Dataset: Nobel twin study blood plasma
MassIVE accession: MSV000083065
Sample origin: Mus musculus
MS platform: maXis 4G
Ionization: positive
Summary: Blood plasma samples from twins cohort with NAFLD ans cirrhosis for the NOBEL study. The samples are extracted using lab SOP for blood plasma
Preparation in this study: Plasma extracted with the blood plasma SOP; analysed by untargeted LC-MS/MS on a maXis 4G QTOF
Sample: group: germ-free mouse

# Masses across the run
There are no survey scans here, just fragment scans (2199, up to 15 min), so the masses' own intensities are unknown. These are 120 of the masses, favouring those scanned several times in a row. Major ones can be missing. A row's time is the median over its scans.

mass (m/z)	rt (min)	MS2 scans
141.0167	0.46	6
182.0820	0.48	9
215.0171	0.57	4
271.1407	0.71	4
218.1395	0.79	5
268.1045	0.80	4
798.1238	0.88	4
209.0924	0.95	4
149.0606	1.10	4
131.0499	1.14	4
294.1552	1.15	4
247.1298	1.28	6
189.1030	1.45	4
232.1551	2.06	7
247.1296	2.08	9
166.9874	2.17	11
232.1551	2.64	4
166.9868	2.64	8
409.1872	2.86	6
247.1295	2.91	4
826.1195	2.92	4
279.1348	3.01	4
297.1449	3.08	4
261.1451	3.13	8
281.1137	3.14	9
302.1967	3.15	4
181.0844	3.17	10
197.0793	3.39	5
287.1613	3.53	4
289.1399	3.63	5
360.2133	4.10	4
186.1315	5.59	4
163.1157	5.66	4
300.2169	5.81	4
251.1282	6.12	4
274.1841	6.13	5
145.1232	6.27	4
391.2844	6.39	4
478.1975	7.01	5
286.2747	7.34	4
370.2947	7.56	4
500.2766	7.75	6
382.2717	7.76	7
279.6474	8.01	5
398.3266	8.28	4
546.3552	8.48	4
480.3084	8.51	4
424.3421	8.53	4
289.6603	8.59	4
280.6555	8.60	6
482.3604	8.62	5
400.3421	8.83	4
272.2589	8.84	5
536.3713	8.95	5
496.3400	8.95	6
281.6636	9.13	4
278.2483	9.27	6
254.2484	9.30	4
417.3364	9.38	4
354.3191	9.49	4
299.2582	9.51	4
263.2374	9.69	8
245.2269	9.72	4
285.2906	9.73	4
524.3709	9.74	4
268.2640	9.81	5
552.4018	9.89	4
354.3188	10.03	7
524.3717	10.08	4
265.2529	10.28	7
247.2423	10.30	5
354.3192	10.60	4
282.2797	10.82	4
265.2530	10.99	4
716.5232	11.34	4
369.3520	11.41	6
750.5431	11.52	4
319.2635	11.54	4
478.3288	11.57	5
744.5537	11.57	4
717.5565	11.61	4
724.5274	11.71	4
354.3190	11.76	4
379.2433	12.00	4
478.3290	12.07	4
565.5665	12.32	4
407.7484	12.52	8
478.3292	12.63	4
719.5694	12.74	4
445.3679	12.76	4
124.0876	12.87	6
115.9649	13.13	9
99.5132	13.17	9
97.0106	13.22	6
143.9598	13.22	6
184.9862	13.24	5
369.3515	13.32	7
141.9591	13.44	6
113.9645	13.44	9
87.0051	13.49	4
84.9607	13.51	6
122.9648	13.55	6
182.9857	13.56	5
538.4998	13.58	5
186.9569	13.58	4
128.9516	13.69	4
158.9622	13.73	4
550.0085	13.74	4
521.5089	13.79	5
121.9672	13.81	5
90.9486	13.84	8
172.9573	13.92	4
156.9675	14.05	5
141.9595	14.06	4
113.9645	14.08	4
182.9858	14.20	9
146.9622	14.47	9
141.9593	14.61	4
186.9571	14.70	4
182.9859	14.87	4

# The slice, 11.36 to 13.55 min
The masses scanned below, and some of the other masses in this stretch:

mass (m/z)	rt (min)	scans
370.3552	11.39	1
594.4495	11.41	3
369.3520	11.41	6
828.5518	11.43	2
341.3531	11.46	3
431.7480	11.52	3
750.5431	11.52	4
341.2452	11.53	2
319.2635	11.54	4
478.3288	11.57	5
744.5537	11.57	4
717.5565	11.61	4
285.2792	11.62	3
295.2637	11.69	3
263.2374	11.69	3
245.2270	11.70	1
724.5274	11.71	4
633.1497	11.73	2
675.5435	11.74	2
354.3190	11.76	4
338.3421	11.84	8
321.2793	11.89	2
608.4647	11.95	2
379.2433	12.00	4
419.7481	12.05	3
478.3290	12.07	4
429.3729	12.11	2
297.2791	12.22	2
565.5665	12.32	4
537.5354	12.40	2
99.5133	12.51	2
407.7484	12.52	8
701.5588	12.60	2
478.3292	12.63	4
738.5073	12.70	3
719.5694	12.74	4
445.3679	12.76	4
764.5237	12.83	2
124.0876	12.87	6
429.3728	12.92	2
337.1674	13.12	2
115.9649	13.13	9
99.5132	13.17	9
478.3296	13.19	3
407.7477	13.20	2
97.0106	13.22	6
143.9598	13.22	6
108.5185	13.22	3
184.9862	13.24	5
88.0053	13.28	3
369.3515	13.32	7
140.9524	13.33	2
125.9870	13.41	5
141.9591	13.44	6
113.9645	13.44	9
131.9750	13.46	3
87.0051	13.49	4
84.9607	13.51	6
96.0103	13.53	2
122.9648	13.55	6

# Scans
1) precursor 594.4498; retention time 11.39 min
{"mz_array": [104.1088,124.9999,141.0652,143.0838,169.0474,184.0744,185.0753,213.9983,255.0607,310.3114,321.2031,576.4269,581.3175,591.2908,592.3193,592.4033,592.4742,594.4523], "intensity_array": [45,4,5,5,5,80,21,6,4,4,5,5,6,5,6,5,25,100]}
Level 3: LPC 23:0 | C31H64NO7P | [M+H]+.
Annotated peaks:
- 124.9999 C2H6O4P+
- 184.0744 C5H15NO4P+
- 310.3114 C20H40NO+
- 594.4523 C31H65NO7P+ precursor

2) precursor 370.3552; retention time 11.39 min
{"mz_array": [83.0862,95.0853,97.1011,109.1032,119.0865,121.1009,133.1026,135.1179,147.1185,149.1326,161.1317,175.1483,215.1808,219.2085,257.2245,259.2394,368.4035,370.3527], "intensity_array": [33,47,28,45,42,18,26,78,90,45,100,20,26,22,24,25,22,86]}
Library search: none. No formula scored well. By mass alone: 149.1326 C11H17+, 147.1185 C11H15+, 135.1179 C10H15+, 133.1026 C10H13+, 119.0865 C9H11+, 97.1011 C7H13+, 95.0853 C7H11+, 83.0862 C6H11+.

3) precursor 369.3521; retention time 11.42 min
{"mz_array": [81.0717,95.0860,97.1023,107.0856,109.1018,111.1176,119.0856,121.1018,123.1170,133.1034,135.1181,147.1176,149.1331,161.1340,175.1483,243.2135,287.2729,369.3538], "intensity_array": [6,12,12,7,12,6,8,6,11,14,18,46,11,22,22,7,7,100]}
Composition C27H45+; not identified further.
Annotated peaks:
- 95.0860 C7H11+
- 97.1023 C7H13+
- 107.0856 C8H11+
- 109.1018 C8H13+
- 111.1176 C8H15+
- 119.0856 C9H11+
- 121.1018 C9H13+
- 123.1170 C9H15+
- 135.1181 C10H15+
- 147.1176 C11H15+
- 149.1331 C11H17+
- 161.1340 C12H17+
- 175.1483 C13H19+
- 243.2135 C18H27+
- 369.3538 C27H45+ precursor

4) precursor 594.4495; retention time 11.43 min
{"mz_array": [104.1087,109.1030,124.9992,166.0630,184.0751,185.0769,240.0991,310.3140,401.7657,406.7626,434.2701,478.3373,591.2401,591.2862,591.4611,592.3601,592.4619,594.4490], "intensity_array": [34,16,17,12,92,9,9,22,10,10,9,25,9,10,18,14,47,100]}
Level 3: LPC 23:0 | C31H64NO7P | [M+H]+. The spectrum gives chain length, not branching or attachment site.
Annotated peaks:
- 166.0630 C5H13NO3P+
- 184.0751 C5H15NO4P+
- 594.4490 C31H65NO7P+ precursor

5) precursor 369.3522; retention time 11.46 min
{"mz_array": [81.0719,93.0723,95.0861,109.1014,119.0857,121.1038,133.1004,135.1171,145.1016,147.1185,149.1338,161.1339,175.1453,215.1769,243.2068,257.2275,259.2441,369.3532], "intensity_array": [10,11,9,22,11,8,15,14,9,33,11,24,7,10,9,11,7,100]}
Composition C27H45+; not identified further.
Annotated peaks:
- 95.0861 C7H11+
- 109.1014 C8H13+
- 119.0857 C9H11+
- 135.1171 C10H15+
- 145.1016 C11H13+
- 147.1185 C11H15+
- 149.1338 C11H17+
- 161.1339 C12H17+
- 257.2275 C19H29+
- 259.2441 C19H31+
- 369.3532 C27H45+ precursor

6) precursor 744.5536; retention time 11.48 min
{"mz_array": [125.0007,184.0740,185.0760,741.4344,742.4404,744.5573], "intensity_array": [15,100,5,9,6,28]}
Composition C41H79NO8P+; not identified further.
Annotated peaks:
- 125.0007 C2H6O4P+
- 184.0740 C5H15NO4P+
- 744.5573 C41H79NO8P+ precursor

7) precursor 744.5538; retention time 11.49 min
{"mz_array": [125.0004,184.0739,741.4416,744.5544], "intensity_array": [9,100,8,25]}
Composition C41H79NO8P+; not identified further.
Annotated peaks:
- 125.0004 C2H6O4P+
- 184.0739 C5H15NO4P+
- 744.5544 C41H79NO8P+ precursor

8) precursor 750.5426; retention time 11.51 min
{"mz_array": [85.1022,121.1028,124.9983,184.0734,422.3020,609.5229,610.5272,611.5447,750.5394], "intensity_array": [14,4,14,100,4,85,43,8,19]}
Composition C43H77NO7P+; not identified further. Likely class: Glycerophospholipids.
Annotated peaks:
- 85.1022 C6H13+
- 121.1028 C9H13+
- 184.0734 C5H15NO4P+
- 611.5447 C41H71O3+
- 750.5394 C43H77NO7P+ precursor

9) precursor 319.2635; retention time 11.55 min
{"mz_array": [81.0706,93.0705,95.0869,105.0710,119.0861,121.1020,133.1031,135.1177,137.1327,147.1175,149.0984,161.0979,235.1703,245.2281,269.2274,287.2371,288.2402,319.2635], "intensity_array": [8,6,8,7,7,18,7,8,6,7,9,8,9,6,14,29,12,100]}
C21H34O2, [M+H]+: FA 20:4 methyl ester or an isomer (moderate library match). The chain is known only by its carbons and double bonds.
Annotated peaks:
- 93.0705 C7H9+
- 95.0869 C7H11+
- 105.0710 C8H9+
- 119.0861 C9H11+
- 121.1020 C9H13+
- 135.1177 C10H15+
- 137.1327 C10H17+
- 147.1175 C11H15+
- 161.0979 C11H13O+
- 235.1703 C15H23O2+ (C6H12 lost)
- 245.2281 C18H29+ (C3H6O2 lost)
- 269.2274 C20H29+
- 287.2371 C20H31O+ (CH4O lost)
- 319.2635 C21H35O2+ precursor

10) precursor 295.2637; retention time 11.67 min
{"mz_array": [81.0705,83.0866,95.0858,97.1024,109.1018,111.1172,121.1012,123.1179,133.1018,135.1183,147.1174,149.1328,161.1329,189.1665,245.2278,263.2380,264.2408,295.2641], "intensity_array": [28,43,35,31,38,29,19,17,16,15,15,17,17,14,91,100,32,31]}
Composition C19H35O2+; not identified further. Likely class: Fatty Acyls.
Annotated peaks:
- 81.0705 C6H9+
- 83.0866 C6H11+
- 95.0858 C7H11+
- 97.1024 C7H13+
- 109.1018 C8H13+
- 111.1172 C8H15+
- 121.1012 C9H13+
- 123.1179 C9H15+
- 133.1018 C10H13+
- 135.1183 C10H15+
- 147.1174 C11H15+
- 149.1328 C11H17+
- 161.1329 C12H17+
- 245.2278 C18H29+
- 263.2380 C18H31O+ (CH4O lost)
- 295.2641 C19H35O2+ precursor

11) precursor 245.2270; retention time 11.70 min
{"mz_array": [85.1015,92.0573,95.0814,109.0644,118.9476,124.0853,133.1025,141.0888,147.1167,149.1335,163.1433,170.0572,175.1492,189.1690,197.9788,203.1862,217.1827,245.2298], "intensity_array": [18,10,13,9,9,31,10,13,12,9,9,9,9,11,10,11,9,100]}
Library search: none. No formula scored well. By mass alone: 149.1335 C11H17+, 133.1025 C10H13+, 85.1015 C6H13+.

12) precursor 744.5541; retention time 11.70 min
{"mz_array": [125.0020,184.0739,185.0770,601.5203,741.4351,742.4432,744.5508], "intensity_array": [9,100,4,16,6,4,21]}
Composition C41H79NO8P+; not identified further.
Annotated peaks:
- 184.0739 C5H15NO4P+
- 601.5203 C39H69O4+
- 744.5508 C41H79NO8P+ precursor

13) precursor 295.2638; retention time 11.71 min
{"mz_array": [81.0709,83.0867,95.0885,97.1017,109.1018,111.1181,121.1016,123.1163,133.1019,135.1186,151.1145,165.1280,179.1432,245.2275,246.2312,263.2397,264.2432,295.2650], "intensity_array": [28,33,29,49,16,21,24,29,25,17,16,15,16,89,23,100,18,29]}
Composition C19H35O2+; not identified further.
Annotated peaks:
- 81.0709 C6H9+
- 83.0867 C6H11+
- 97.1017 C7H13+
- 109.1018 C8H13+
- 111.1181 C8H15+
- 121.1016 C9H13+
- 133.1019 C10H13+
- 165.1280 C11H17O+
- 179.1432 C12H19O+
- 245.2275 C18H29+
- 263.2397 C18H31O+ (CH4O lost)
- 295.2650 C19H35O2+ precursor

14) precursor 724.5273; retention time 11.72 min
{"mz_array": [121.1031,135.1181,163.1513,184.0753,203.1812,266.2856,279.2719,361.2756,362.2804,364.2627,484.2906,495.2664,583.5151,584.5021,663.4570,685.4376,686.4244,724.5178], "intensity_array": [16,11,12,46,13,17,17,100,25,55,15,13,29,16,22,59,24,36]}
Composition C41H75NO7P+; not identified further.
Annotated peaks:
- 135.1181 C10H15+
- 184.0753 C5H15NO4P+
- 203.1812 C15H23+
- 266.2856 C18H36N+
- 361.2756 C23H37O3+
- 364.2627 C18H39NO4P+
- 583.5151 C39H67O3+

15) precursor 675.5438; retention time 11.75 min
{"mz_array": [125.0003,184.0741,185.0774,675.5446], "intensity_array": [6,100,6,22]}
[M+H]+ of SM 32:1;O2, C37H75N2O6P (rule-based lipid annotation). Only the total of carbons and double bonds is known.
Annotated peaks:
- 125.0003 C2H6O4P+
- 184.0741 C5H15NO4P+
- 675.5446 C37H76N2O6P+ precursor

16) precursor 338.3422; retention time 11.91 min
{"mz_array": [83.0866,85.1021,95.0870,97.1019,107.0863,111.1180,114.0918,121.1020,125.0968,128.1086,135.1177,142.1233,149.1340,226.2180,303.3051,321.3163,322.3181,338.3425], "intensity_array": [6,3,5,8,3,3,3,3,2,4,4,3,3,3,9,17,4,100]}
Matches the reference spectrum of FA 22:1 amide: C22H43NO, ion [M+H]+. Double-bond position and branching are not determined.
Annotated peaks:
- 83.0866 C6H11+
- 85.1021 C6H13+
- 95.0870 C7H11+
- 97.1019 C7H13+
- 107.0863 C8H11+
- 111.1180 C8H15+
- 114.0918 C6H12NO+
- 121.1020 C9H13+
- 125.0968 C8H13O+
- 128.1086 C7H14NO+
- 135.1177 C10H15+
- 142.1233 C8H16NO+
- 149.1340 C11H17+
- 226.2180 C14H28NO+
- 303.3051 C22H39+ (H2O + NH3 lost)
- 321.3163 C22H41O+ (NH3 lost)
- 338.3425 C22H44NO+ precursor

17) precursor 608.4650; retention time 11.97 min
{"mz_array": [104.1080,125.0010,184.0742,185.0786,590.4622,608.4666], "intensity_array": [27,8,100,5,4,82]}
lysophosphatidylcholine; LPC 24:0; C32H66NO7P; [M+H]+.
Annotated peaks:
- 104.1080 C5H14NO+
- 125.0010 C2H6O4P+
- 184.0742 C5H15NO4P+
- 608.4666 C32H67NO7P+ precursor

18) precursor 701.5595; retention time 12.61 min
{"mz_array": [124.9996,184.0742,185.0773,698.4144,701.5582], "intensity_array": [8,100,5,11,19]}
[M+H]+ of SM 34:2;O2, C39H77N2O6P (rule-based lipid annotation).
Annotated peaks:
- 184.0742 C5H15NO4P+
- 701.5582 C39H78N2O6P+ precursor

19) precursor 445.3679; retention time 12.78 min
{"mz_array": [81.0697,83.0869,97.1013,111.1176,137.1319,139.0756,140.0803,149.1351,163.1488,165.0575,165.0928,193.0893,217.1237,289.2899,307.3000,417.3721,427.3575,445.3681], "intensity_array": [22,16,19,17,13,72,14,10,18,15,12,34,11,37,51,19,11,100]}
Composition C29H49O3+; not identified further.
Annotated peaks:
- 81.0697 C6H9+
- 83.0869 C6H11+
- 97.1013 C7H13+
- 111.1176 C8H15+
- 139.0756 C8H11O2+
- 163.1488 C12H19+
- 165.0928 C10H13O2+
- 217.1237 C14H17O2+
- 289.2899 C21H37+
- 307.3000 C21H39O+
- 427.3575 C29H47O2+ (H2O lost)
- 445.3681 C29H49O3+ precursor

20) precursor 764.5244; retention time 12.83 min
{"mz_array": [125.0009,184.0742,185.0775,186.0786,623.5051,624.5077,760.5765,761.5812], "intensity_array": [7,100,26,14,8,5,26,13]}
Composition C43H75NO8P+; not identified further.
Annotated peaks:
- 125.0009 C2H6O4P+
- 184.0742 C5H15NO4P+

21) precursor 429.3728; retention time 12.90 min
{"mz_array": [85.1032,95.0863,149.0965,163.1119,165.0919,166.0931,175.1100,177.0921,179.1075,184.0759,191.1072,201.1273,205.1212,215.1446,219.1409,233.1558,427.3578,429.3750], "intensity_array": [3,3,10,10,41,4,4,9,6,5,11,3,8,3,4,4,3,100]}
Composition C29H49O2+; not identified further.
Possible structures for C29H48O2 [M+H]+ (probability):
- Cc1c(C)c2c(c(C)c1O)CCC(C)(C=CCC(C)CCCC(C)CCCC(C)C)O2: 0.26
- not listed: 0.74
Annotated peaks:
- 95.0863 C7H11+
- 149.0965 C10H13O+
- 163.1119 C11H15O+
- 165.0919 C10H13O2+
- 177.0921 C11H13O2+
- 179.1075 C11H15O2+
- 191.1072 C12H15O2+
- 215.1446 C15H19O+
- 233.1558 C15H21O2+
- 429.3750 C29H49O2+ precursor

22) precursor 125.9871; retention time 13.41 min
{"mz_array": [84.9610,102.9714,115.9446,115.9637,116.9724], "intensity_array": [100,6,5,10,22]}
Reads as inorganic or metal-containing ion.

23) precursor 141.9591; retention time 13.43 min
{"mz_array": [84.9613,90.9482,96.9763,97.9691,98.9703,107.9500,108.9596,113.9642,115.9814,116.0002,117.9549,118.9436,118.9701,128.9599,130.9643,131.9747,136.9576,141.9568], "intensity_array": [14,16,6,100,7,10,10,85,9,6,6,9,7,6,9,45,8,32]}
Reads as inorganic or metal-containing ion.

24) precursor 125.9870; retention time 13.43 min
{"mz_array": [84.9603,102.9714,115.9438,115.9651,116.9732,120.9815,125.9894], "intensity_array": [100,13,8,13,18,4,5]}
Reads as inorganic or metal-containing ion.

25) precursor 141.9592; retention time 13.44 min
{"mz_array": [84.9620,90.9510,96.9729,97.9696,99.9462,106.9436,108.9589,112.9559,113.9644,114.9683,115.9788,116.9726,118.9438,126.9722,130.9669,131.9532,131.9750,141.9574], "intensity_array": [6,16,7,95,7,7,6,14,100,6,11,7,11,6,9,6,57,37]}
Reads as inorganic or metal-containing ion.

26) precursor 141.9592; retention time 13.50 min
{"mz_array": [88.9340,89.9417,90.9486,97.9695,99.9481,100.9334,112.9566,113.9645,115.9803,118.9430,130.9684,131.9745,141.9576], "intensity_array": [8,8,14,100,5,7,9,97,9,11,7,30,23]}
Reads as inorganic or metal-containing ion.

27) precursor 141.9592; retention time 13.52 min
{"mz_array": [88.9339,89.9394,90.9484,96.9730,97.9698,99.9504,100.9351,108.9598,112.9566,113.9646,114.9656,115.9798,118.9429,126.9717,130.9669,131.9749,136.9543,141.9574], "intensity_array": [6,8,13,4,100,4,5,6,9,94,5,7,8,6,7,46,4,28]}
Reads as inorganic or metal-containing ion.

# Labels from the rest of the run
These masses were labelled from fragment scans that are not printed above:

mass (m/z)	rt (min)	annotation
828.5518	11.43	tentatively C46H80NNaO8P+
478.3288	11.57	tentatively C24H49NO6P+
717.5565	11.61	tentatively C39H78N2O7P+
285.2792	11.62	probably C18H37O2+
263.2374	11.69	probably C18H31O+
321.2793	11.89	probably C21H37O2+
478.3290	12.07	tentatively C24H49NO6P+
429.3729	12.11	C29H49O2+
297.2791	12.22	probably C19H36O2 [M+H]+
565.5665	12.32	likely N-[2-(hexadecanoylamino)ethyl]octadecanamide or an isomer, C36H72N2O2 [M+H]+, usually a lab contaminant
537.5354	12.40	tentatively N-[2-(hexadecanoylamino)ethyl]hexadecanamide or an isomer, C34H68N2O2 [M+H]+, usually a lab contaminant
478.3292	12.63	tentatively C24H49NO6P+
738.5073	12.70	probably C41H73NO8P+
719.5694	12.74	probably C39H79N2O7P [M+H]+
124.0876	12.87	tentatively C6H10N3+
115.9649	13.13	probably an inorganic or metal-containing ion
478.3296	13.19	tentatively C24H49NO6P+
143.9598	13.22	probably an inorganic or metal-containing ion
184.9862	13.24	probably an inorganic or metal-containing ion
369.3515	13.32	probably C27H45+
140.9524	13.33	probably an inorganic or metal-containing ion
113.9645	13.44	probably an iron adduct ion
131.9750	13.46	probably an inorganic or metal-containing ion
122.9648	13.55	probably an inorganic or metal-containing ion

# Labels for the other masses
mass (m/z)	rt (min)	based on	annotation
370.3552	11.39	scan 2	unlabelled
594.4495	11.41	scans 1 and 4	LPC 23:0, C31H64NO7P [M+H]+
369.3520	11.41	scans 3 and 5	C27H45+
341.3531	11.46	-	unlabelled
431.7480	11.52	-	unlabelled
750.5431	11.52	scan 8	C43H77NO7P+
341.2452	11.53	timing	probably [M+Na]+ of the molecule that gives 319.2635 (tentatively FA 20:4 methyl ester or an isomer)
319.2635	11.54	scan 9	tentatively FA 20:4 methyl ester or an isomer, C21H34O2 [M+H]+
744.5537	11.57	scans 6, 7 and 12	C41H79NO8P+
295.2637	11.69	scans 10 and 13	C19H35O2+
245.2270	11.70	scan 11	unlabelled
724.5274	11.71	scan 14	C41H75NO7P+
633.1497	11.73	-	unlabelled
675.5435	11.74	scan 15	SM 32:1;O2, C37H75N2O6P [M+H]+
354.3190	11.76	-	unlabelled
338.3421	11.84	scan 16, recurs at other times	putatively FA 22:1 amide, C22H43NO [M+H]+, usually a lab contaminant (perhaps background, or a peak's tail)
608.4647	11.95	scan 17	LPC 24:0, C32H66NO7P [M+H]+
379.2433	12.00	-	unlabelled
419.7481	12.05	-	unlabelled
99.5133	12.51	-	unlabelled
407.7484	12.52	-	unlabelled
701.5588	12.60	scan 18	SM 34:2;O2, C39H77N2O6P [M+H]+
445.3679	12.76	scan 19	C29H49O3+
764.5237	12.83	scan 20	C43H75NO8P+
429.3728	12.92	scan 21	C29H49O2+
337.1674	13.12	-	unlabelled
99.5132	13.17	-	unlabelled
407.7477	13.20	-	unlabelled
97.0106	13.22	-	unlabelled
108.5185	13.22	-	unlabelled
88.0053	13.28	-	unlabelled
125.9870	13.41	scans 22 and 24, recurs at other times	probably an inorganic or metal-containing ion (perhaps background, or a peak's tail)
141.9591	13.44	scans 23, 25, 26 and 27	probably an inorganic or metal-containing ion
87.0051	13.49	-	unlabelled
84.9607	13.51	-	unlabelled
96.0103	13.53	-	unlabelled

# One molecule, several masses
- At 11.54 min, 2 masses probably come from one molecule, tentatively FA 20:4 methyl ester or an isomer (C21H34O2): 319.2635 [M+H]+ and 341.2452 [M+Na]+.